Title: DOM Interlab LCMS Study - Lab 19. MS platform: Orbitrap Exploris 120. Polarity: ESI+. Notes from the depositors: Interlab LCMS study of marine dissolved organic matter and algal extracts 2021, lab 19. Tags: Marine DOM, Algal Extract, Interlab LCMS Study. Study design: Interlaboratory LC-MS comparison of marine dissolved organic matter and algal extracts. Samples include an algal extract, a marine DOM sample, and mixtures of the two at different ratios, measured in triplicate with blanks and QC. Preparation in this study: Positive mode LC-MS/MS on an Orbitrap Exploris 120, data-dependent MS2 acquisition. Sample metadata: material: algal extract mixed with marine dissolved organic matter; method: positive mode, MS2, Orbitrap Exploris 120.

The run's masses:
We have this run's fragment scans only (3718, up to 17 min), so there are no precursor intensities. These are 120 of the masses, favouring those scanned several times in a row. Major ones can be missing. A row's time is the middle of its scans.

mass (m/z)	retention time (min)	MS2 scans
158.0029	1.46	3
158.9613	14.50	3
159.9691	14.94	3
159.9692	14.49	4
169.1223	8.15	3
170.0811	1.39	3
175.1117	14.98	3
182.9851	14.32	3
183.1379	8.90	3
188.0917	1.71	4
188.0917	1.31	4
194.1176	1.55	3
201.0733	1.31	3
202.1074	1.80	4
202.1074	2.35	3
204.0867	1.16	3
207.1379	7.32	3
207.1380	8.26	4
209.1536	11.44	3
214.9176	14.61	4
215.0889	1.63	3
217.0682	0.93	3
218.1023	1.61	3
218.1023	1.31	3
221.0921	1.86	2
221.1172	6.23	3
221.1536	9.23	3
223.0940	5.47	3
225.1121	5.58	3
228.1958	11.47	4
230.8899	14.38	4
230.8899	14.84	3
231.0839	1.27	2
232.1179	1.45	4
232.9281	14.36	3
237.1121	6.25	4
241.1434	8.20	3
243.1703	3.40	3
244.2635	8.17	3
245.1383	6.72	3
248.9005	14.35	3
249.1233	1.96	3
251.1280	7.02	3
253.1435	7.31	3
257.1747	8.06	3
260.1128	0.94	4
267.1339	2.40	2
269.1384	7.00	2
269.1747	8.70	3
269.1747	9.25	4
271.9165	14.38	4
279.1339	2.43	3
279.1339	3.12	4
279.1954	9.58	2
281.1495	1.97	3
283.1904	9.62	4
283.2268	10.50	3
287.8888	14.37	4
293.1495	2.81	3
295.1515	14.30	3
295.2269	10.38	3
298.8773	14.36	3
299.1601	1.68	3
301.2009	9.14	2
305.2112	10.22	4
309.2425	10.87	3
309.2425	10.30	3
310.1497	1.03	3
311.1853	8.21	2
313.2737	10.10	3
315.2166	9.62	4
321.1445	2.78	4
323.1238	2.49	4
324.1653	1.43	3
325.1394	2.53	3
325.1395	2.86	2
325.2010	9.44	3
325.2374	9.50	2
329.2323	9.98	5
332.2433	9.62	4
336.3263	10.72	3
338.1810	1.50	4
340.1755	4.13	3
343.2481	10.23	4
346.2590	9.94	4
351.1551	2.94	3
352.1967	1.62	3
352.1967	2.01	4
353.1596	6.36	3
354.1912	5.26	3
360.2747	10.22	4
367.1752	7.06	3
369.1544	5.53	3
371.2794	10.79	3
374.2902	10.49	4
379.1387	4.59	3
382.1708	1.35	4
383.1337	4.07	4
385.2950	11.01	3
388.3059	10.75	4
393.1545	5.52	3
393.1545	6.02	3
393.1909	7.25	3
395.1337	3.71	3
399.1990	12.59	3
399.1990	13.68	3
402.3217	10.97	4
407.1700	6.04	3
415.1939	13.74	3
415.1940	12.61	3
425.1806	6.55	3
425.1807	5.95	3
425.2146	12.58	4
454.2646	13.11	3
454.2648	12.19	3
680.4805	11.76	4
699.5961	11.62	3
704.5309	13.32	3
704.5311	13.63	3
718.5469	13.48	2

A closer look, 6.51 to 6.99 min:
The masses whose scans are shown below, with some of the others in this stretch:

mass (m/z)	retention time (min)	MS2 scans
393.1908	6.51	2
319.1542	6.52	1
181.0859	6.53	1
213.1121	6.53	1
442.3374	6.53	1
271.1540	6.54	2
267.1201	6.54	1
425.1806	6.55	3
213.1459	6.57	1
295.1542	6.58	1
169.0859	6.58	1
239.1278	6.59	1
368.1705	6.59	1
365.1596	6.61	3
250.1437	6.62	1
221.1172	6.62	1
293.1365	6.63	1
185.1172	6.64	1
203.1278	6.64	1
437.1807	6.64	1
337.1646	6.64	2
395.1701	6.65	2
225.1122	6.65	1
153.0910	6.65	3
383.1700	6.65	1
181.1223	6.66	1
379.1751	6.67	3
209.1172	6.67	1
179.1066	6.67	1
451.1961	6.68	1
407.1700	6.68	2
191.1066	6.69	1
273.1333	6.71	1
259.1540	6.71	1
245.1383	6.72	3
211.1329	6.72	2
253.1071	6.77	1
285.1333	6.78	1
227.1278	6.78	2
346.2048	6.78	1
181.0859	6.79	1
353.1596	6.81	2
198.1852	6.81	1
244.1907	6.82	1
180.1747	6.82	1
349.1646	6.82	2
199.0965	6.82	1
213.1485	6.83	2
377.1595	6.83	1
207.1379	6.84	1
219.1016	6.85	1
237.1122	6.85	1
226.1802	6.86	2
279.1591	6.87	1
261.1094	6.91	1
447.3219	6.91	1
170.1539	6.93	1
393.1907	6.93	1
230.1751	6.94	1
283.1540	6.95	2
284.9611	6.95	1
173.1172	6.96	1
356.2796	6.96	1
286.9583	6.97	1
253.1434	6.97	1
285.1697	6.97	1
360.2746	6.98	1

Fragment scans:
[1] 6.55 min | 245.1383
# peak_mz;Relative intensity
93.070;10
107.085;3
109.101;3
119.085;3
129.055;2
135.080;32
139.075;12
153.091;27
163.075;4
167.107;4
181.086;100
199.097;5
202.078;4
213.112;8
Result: Ion C12H21O5+, likely [M+H]+ of C12H20O5; structure open. Confidence 0.98.
Assigned peaks: 93.070: C7H9+ | 135.080: C9H11O+ | 139.075: C8H11O2+ | 153.091: C9H13O2+ | 163.075: C10H11O2+ | 167.107: C10H15O2+ | 181.086: C10H13O3+ | 199.097: C10H15O4+ | 213.112: C11H17O4+

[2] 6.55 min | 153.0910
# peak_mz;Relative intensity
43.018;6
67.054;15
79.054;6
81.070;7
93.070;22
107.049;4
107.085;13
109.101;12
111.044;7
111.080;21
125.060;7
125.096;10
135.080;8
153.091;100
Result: Composition C9H13O2+; not identified further. Confidence 1.00.
Assigned peaks: 43.018: C2H3O+ | 67.054: C5H7+ | 79.054: C6H7+ | 81.070: C6H9+ | 93.070: C7H9+ | 107.049: C7H7O+ | 107.085: C8H11+ | 109.101: C8H13+ | 111.044: C6H7O2+ | 111.080: C7H11O+ | 125.060: C7H9O2+ | 125.096: C8H13O+ | 135.080: C9H11O+ | 153.091: C9H13O2+ precursor

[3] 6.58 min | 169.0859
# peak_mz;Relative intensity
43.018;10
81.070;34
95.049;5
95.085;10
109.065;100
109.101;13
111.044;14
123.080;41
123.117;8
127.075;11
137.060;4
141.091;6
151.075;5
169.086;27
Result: Composition C9H13O3+; not identified further. Confidence 1.00.
Assigned peaks: 43.018: C2H3O+ | 81.070: C6H9+ | 95.049: C6H7O+ | 95.085: C7H11+ | 109.065: C7H9O+ | 111.044: C6H7O2+ | 127.075: C7H11O2+ | 141.091: C8H13O2+ | 151.075: C9H11O2+ | 169.086: C9H13O3+ precursor

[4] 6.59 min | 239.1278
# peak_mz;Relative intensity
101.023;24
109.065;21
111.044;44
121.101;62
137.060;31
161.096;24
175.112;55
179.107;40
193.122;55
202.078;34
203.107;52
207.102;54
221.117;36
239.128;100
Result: Composition C13H19O4+; not identified further. Confidence 0.99.
Assigned peaks: 101.023: C4H5O3+ | 109.065: C7H9O+ | 111.044: C6H7O2+ | 137.060: C8H9O2+ | 161.096: C11H13O+ | 175.112: C12H15O+ | 179.107: C11H15O2+ | 193.122: C12H17O2+ | 203.107: C13H15O2+ | 207.102: C12H15O3+ | 221.117: C13H17O3+ | 239.128: C13H19O4+ precursor

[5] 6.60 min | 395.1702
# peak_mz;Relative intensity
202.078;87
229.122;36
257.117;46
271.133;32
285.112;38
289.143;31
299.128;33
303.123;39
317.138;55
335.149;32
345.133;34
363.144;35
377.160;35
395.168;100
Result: Ion C20H27O8+, likely [M+H]+ of C20H26O8; structure open. Confidence 0.93.
Assigned peaks: 229.122: C15H17O2+ | 257.117: C16H17O3+ | 271.133: C17H19O3+ | 285.112: C17H17O4+ | 289.143: C17H21O4+ | 299.128: C18H19O4+ | 303.123: C17H19O5+ | 317.138: C18H21O5+ | 335.149: C18H23O6+ | 345.133: C19H21O6+ | 363.144: C19H23O7+ | 377.160: C20H25O7+ | 395.168: C20H27O8+ precursor

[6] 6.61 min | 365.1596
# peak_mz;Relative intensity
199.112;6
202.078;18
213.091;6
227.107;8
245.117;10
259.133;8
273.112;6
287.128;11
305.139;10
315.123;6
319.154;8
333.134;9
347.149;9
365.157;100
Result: Composition C19H25O7+; not identified further. Confidence 1.00.
Assigned peaks: 199.112: C14H15O+ | 213.091: C14H13O2+ | 227.107: C15H15O2+ | 245.117: C15H17O3+ | 259.133: C16H19O3+ | 273.112: C16H17O4+ | 287.128: C17H19O4+ | 305.139: C17H21O5+ | 315.123: C18H19O5+ | 319.154: C18H23O5+ | 333.134: C18H21O6+ | 347.149: C19H23O6+ | 365.157: C19H25O7+ precursor

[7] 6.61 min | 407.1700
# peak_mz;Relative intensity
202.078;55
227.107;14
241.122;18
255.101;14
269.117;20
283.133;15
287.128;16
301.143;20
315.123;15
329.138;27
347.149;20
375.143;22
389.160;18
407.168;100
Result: Ion C21H27O8+, likely [M+H]+ of C21H26O8; structure open. Confidence 0.84.
Assigned peaks: 227.107: C15H15O2+ | 241.122: C16H17O2+ | 255.101: C16H15O3+ | 269.117: C17H17O3+ | 283.133: C18H19O3+ | 287.128: C17H19O4+ | 301.143: C18H21O4+ | 315.123: C18H19O5+ | 329.138: C19H21O5+ | 347.149: C19H23O6+ | 375.143: C20H23O7+ | 389.160: C21H25O7+ | 407.168: C21H27O8+ precursor

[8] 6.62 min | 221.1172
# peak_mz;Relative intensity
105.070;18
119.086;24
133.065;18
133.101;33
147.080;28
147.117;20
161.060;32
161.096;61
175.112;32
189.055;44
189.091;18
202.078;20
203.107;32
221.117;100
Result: Composition C13H17O3+; not identified further. Confidence 1.00.
Assigned peaks: 105.070: C8H9+ | 119.086: C9H11+ | 133.065: C9H9O+ | 133.101: C10H13+ | 147.080: C10H11O+ | 147.117: C11H15+ | 161.060: C10H9O2+ | 161.096: C11H13O+ | 175.112: C12H15O+ | 189.091: C12H13O2+ | 203.107: C13H15O2+ | 221.117: C13H17O3+ precursor

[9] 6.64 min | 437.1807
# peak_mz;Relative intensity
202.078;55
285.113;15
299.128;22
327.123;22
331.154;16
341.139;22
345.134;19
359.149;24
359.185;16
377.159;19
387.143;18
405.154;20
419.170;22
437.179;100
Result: Ion C22H29O9+, likely [M+H]+ of C22H28O9; structure open. Confidence 0.87.
Assigned peaks: 285.113: C17H17O4+ | 299.128: C18H19O4+ | 327.123: C19H19O5+ | 331.154: C19H23O5+ | 341.139: C20H21O5+ | 345.134: C19H21O6+ | 359.149: C20H23O6+ | 359.185: C21H27O5+ | 377.159: C20H25O7+ | 387.143: C21H23O7+ | 405.154: C21H25O8+ | 419.170: C22H27O8+ | 437.179: C22H29O9+ precursor

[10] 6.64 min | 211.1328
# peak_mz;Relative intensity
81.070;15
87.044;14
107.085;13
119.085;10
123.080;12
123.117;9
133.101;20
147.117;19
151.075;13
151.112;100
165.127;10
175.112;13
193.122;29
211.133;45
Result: Composition C12H19O3+; not identified further. Confidence 1.00.
Assigned peaks: 81.070: C6H9+ | 87.044: C4H7O2+ | 107.085: C8H11+ | 119.085: C9H11+ | 123.117: C9H15+ | 133.101: C10H13+ | 147.117: C11H15+ | 151.075: C9H11O2+ | 151.112: C10H15O+ | 165.127: C11H17O+ | 175.112: C12H15O+ | 193.122: C12H17O2+ | 211.133: C12H19O3+ precursor

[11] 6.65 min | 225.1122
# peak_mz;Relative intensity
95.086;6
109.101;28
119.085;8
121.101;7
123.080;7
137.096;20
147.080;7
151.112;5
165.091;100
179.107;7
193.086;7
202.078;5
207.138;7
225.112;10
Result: Ion C12H17O4+, likely [M+H]+ of C12H16O4; structure open. Confidence 0.92.
Structure candidates for C12H16O4 [M+H]+, most likely first: COC(=O)C12CCC(C)(C(=O)C1=O)C2(C)C, p=25% | CC(=O)OC1CC2C(=O)C(=O)C1(C)C2(C)C, p=25% | methyl 5-methyl-2,6-dioxobicyclo[3.3.1]nonane-1-carboxylate, COC(=O)C12CCC(=O)C(C)(CCC1=O)C2, p=12% | C=C(C)C1(C(=O)OC)CCC(=O)C(C)C1=O, p=9% | other, p=29%
Assigned peaks: 95.086: C7H11+ | 109.101: C8H13+ | 119.085: C9H11+ | 137.096: C9H13O+ | 147.080: C10H11O+ | 151.112: C10H15O+ | 165.091: C10H13O2+ | 179.107: C11H15O2+ | 193.086: C11H13O3+ | 225.112: C12H17O4+ precursor

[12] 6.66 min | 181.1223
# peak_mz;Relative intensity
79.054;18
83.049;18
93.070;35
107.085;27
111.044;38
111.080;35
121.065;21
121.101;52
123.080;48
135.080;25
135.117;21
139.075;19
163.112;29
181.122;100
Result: Composition C11H17O2+; not identified further. Confidence 1.00.
Assigned peaks: 79.054: C6H7+ | 83.049: C5H7O+ | 93.070: C7H9+ | 107.085: C8H11+ | 111.044: C6H7O2+ | 111.080: C7H11O+ | 121.065: C8H9O+ | 135.080: C9H11O+ | 135.117: C10H15+ | 139.075: C8H11O2+ | 163.112: C11H15O+ | 181.122: C11H17O2+ precursor

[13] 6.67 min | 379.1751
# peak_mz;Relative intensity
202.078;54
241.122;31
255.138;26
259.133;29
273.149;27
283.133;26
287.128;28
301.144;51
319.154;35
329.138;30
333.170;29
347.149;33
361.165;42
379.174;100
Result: Ion C20H27O7+, likely [M+H]+ of C20H26O7; structure open. Confidence 0.89.
Assigned peaks: 241.122: C16H17O2+ | 255.138: C17H19O2+ | 259.133: C16H19O3+ | 273.149: C17H21O3+ | 283.133: C18H19O3+ | 287.128: C17H19O4+ | 301.144: C18H21O4+ | 319.154: C18H23O5+ | 329.138: C19H21O5+ | 333.170: C19H25O5+ | 347.149: C19H23O6+ | 361.165: C20H25O6+ | 379.174: C20H27O7+ precursor

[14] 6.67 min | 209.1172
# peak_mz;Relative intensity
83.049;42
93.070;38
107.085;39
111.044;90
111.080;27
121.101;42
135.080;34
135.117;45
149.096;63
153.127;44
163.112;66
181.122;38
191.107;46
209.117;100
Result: Composition C12H17O3+; not identified further. Confidence 1.00.
Assigned peaks: 83.049: C5H7O+ | 93.070: C7H9+ | 107.085: C8H11+ | 111.044: C6H7O2+ | 111.080: C7H11O+ | 135.080: C9H11O+ | 135.117: C10H15+ | 149.096: C10H13O+ | 153.127: C10H17O+ | 163.112: C11H15O+ | 181.122: C11H17O2+ | 191.107: C12H15O2+ | 209.117: C12H17O3+ precursor

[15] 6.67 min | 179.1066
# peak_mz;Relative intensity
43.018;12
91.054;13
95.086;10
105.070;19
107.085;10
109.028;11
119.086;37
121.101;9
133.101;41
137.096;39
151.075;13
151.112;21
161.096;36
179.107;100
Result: Composition C11H15O2+; not identified further. Confidence 1.00.
Assigned peaks: 43.018: C2H3O+ | 91.054: C7H7+ | 95.086: C7H11+ | 105.070: C8H9+ | 107.085: C8H11+ | 109.028: C6H5O2+ | 119.086: C9H11+ | 133.101: C10H13+ | 137.096: C9H13O+ | 151.075: C9H11O2+ | 151.112: C10H15O+ | 161.096: C11H13O+ | 179.107: C11H15O2+ precursor

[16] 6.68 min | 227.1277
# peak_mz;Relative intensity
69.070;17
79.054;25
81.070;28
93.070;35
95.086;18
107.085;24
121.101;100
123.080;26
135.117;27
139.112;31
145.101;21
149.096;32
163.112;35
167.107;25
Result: Composition C12H19O4+; not identified further. Confidence 1.00.
Assigned peaks: 69.070: C5H9+ | 79.054: C6H7+ | 81.070: C6H9+ | 93.070: C7H9+ | 95.086: C7H11+ | 107.085: C8H11+ | 135.117: C10H15+ | 139.112: C9H15O+ | 145.101: C11H13+ | 149.096: C10H13O+ | 163.112: C11H15O+ | 167.107: C10H15O2+

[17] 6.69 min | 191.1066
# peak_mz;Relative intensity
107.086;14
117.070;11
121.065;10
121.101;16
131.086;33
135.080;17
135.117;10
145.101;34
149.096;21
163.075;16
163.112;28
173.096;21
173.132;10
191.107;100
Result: Composition C12H15O2+; not identified further. Confidence 1.00.
Assigned peaks: 107.086: C8H11+ | 117.070: C9H9+ | 121.065: C8H9O+ | 131.086: C10H11+ | 135.080: C9H11O+ | 135.117: C10H15+ | 145.101: C11H13+ | 149.096: C10H13O+ | 163.075: C10H11O2+ | 163.112: C11H15O+ | 173.096: C12H13O+ | 191.107: C12H15O2+ precursor

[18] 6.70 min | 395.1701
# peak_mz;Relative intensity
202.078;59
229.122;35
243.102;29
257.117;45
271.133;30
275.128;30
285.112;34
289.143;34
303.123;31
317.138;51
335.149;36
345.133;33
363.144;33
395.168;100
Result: Ion C20H27O8+, likely [M+H]+ of C20H26O8; structure open. Confidence 0.91.
Assigned peaks: 229.122: C15H17O2+ | 243.102: C15H15O3+ | 257.117: C16H17O3+ | 271.133: C17H19O3+ | 275.128: C16H19O4+ | 285.112: C17H17O4+ | 289.143: C17H21O4+ | 303.123: C17H19O5+ | 317.138: C18H21O5+ | 335.149: C18H23O6+ | 345.133: C19H21O6+ | 363.144: C19H23O7+ | 395.168: C20H27O8+ precursor

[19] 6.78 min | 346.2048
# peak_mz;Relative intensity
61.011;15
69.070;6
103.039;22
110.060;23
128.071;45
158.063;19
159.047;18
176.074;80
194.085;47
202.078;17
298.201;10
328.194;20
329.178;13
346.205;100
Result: Ion formula probably C17H32NO4S+. Confidence 0.87.
Assigned peaks: 61.011: C2H5S+ | 69.070: C5H9+ | 103.039: C4H7O3+ | 110.060: C6H8NO+ | 128.071: C6H10NO2+ | 158.063: C7H12NOS+ | 159.047: C7H11O2S+ | 176.074: C7H14NO2S+ | 194.085: C7H16NO3S+ | 298.201: C16H28NO4+ | 328.194: C17H30NO3S+ | 329.178: C17H29O4S+ | 346.205: C17H32NO4S+ precursor

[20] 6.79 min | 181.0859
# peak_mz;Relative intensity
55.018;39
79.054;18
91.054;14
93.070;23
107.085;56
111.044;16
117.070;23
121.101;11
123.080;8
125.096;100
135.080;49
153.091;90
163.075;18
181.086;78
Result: Composition C10H13O3+; not identified further. Confidence 1.00.
Assigned peaks: 55.018: C3H3O+ | 79.054: C6H7+ | 91.054: C7H7+ | 93.070: C7H9+ | 107.085: C8H11+ | 111.044: C6H7O2+ | 117.070: C9H9+ | 125.096: C8H13O+ | 135.080: C9H11O+ | 153.091: C9H13O2+ | 163.075: C10H11O2+ | 181.086: C10H13O3+ precursor

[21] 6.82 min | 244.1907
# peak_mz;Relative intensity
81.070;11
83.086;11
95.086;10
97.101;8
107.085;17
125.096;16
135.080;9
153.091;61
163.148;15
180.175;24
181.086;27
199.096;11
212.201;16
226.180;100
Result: Composition C13H26NO3+; not identified further. Confidence 1.00.
Assigned peaks: 81.070: C6H9+ | 83.086: C6H11+ | 95.086: C7H11+ | 97.101: C7H13+ | 107.085: C8H11+ | 125.096: C8H13O+ | 163.148: C12H19+ | 180.175: C12H22N+ | 226.180: C13H24NO2+

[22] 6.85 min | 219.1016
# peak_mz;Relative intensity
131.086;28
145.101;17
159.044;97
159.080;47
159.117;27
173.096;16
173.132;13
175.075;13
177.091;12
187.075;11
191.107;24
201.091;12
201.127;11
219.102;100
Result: Composition C13H15O3+; not identified further. Confidence 1.00.
Assigned peaks: 131.086: C10H11+ | 145.101: C11H13+ | 159.044: C10H7O2+ | 159.080: C11H11O+ | 173.096: C12H13O+ | 175.075: C11H11O2+ | 177.091: C11H13O2+ | 187.075: C12H11O2+ | 191.107: C12H15O2+ | 201.091: C13H13O2+ | 219.102: C13H15O3+ precursor

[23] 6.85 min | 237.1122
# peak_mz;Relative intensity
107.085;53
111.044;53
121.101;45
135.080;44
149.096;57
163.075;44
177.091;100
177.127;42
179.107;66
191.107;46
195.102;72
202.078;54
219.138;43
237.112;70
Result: Composition C13H17O4+; not identified further. Confidence 0.98.
Structure candidates for C13H16O4 [M+H]+, most likely first: CC1=CC(=O)C(C(C)(C)CC(=O)O)=C(C)C1=O, p=6% | COC1=C(C)C(=O)C(C)(C2=CC(=O)OC2)CC1, p=5% | other, p=89%
Assigned peaks: 107.085: C8H11+ | 111.044: C6H7O2+ | 135.080: C9H11O+ | 149.096: C10H13O+ | 163.075: C10H11O2+ | 177.091: C11H13O2+ | 179.107: C11H15O2+ | 191.107: C12H15O2+ | 195.102: C11H15O3+ | 237.112: C13H17O4+ precursor

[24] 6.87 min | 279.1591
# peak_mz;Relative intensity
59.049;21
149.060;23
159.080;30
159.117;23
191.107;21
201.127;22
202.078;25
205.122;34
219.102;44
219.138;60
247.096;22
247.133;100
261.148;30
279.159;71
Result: Composition C16H23O4+; not identified further. Confidence 1.00.
Assigned peaks: 59.049: C3H7O+ | 149.060: C9H9O2+ | 159.080: C11H11O+ | 159.117: C12H15+ | 191.107: C12H15O2+ | 201.127: C14H17O+ | 205.122: C13H17O2+ | 219.102: C13H15O3+ | 219.138: C14H19O2+ | 247.133: C15H19O3+ | 261.148: C16H21O3+ | 279.159: C16H23O4+ precursor

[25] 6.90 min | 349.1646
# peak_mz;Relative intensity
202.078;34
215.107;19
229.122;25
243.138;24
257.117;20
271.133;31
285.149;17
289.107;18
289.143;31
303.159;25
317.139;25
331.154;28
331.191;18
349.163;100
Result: Composition C19H25O6+; not identified further. Confidence 1.00.
Assigned peaks: 215.107: C14H15O2+ | 229.122: C15H17O2+ | 243.138: C16H19O2+ | 257.117: C16H17O3+ | 271.133: C17H19O3+ | 285.149: C18H21O3+ | 289.107: C16H17O5+ | 289.143: C17H21O4+ | 303.159: C18H23O4+ | 317.139: C18H21O5+ | 331.154: C19H23O5+ | 349.163: C19H25O6+ precursor

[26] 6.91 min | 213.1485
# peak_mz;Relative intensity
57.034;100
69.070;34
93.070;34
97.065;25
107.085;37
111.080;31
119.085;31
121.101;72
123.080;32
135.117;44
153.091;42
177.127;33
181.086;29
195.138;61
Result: Ion C12H21O3+, likely [M+H]+ of C12H20O3; structure open. Confidence 0.90.
Assigned peaks: 57.034: C3H5O+ | 69.070: C5H9+ | 93.070: C7H9+ | 97.065: C6H9O+ | 107.085: C8H11+ | 111.080: C7H11O+ | 119.085: C9H11+ | 135.117: C10H15+ | 153.091: C9H13O2+ | 177.127: C12H17O+ | 195.138: C12H19O2+

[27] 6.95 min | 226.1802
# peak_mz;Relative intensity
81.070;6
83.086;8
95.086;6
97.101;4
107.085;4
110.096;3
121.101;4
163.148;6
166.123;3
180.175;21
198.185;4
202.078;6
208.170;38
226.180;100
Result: Composition C13H24NO2+; not identified further. Confidence 0.99.
Assigned peaks: 81.070: C6H9+ | 83.086: C6H11+ | 95.086: C7H11+ | 97.101: C7H13+ | 107.085: C8H11+ | 110.096: C7H12N+ | 163.148: C12H19+ | 166.123: C10H16NO+ | 180.175: C12H22N+ | 198.185: C12H24NO+ | 208.170: C13H22NO+ | 226.180: C13H24NO2+ precursor

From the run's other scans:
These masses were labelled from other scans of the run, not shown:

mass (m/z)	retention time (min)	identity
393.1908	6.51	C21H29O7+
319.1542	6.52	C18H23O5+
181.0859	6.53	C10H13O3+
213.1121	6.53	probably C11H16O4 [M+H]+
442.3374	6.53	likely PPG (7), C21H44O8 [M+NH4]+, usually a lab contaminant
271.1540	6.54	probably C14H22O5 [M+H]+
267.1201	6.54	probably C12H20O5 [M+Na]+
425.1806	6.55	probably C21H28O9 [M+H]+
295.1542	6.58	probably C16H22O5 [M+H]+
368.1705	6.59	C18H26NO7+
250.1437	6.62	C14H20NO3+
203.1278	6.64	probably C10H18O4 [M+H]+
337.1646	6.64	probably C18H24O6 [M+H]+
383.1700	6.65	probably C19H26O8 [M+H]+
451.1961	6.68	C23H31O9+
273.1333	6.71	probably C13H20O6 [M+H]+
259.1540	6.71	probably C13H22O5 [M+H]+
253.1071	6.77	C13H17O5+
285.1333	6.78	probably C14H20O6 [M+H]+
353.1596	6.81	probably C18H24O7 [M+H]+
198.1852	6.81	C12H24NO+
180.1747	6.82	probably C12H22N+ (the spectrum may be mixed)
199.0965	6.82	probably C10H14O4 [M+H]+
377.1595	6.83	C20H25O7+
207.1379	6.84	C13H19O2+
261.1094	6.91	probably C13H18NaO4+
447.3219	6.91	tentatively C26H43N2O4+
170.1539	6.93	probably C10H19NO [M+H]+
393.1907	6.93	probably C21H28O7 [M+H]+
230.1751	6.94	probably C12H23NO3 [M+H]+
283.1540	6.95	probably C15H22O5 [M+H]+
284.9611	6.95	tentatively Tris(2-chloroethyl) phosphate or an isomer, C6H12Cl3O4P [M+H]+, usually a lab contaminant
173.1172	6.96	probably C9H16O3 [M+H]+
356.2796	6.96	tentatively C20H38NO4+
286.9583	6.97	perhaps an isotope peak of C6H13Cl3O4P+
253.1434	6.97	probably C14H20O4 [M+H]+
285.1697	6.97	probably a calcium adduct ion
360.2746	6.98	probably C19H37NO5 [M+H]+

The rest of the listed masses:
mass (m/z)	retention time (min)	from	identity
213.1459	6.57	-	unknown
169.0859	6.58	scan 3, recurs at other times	C9H13O3+ (perhaps background, or a peak's tail)
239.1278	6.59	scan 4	C13H19O4+
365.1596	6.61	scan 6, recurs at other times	C19H25O7+ (perhaps background, or a peak's tail)
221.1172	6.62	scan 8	C13H17O3+
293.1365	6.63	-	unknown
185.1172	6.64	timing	probably [M+H-H2O]+ of the molecule that gives 203.1278 (C10H18O4)
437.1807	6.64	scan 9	probably C22H28O9 [M+H]+
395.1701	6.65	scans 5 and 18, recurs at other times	probably C20H26O8 [M+H]+ (perhaps background, or a peak's tail)
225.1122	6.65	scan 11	probably C12H16O4 [M+H]+
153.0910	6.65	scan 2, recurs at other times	C9H13O2+ (perhaps background, or a peak's tail)
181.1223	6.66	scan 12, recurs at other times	C11H17O2+ (perhaps background, or a peak's tail)
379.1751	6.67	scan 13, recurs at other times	probably C20H26O7 [M+H]+ (perhaps background, or a peak's tail)
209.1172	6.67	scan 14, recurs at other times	C12H17O3+ (perhaps background, or a peak's tail)
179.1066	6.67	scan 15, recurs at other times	C11H15O2+ (perhaps background, or a peak's tail)
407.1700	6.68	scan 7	probably C21H26O8 [M+H]+
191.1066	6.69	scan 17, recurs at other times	C12H15O2+ (perhaps background, or a peak's tail)
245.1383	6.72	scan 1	probably C12H20O5 [M+H]+
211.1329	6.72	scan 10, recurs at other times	C12H19O3+ (perhaps background, or a peak's tail)
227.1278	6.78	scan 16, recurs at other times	C12H19O4+ (perhaps background, or a peak's tail)
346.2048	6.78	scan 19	tentatively C17H32NO4S+
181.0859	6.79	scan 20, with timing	probably [M+H-H2O]+ of the molecule that gives 199.0965 (C10H14O4)
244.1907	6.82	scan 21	C13H26NO3+
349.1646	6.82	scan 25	C19H25O6+
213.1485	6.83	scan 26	probably C12H20O3 [M+H]+
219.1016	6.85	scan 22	C13H15O3+
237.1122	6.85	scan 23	C13H17O4+
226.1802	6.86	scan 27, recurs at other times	C13H24NO2+ (perhaps background, or a peak's tail)
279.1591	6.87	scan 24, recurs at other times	C16H23O4+ (perhaps background, or a peak's tail)

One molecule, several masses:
- At 6.64 min, 2 masses probably come from one molecule, C10H18O4: 203.1278 [M+H]+ and 185.1172 [M+H-H2O]+.
- At 6.82 min, 2 masses probably come from one molecule, C10H14O4: 199.0965 [M+H]+ and 181.0859 [M+H-H2O]+.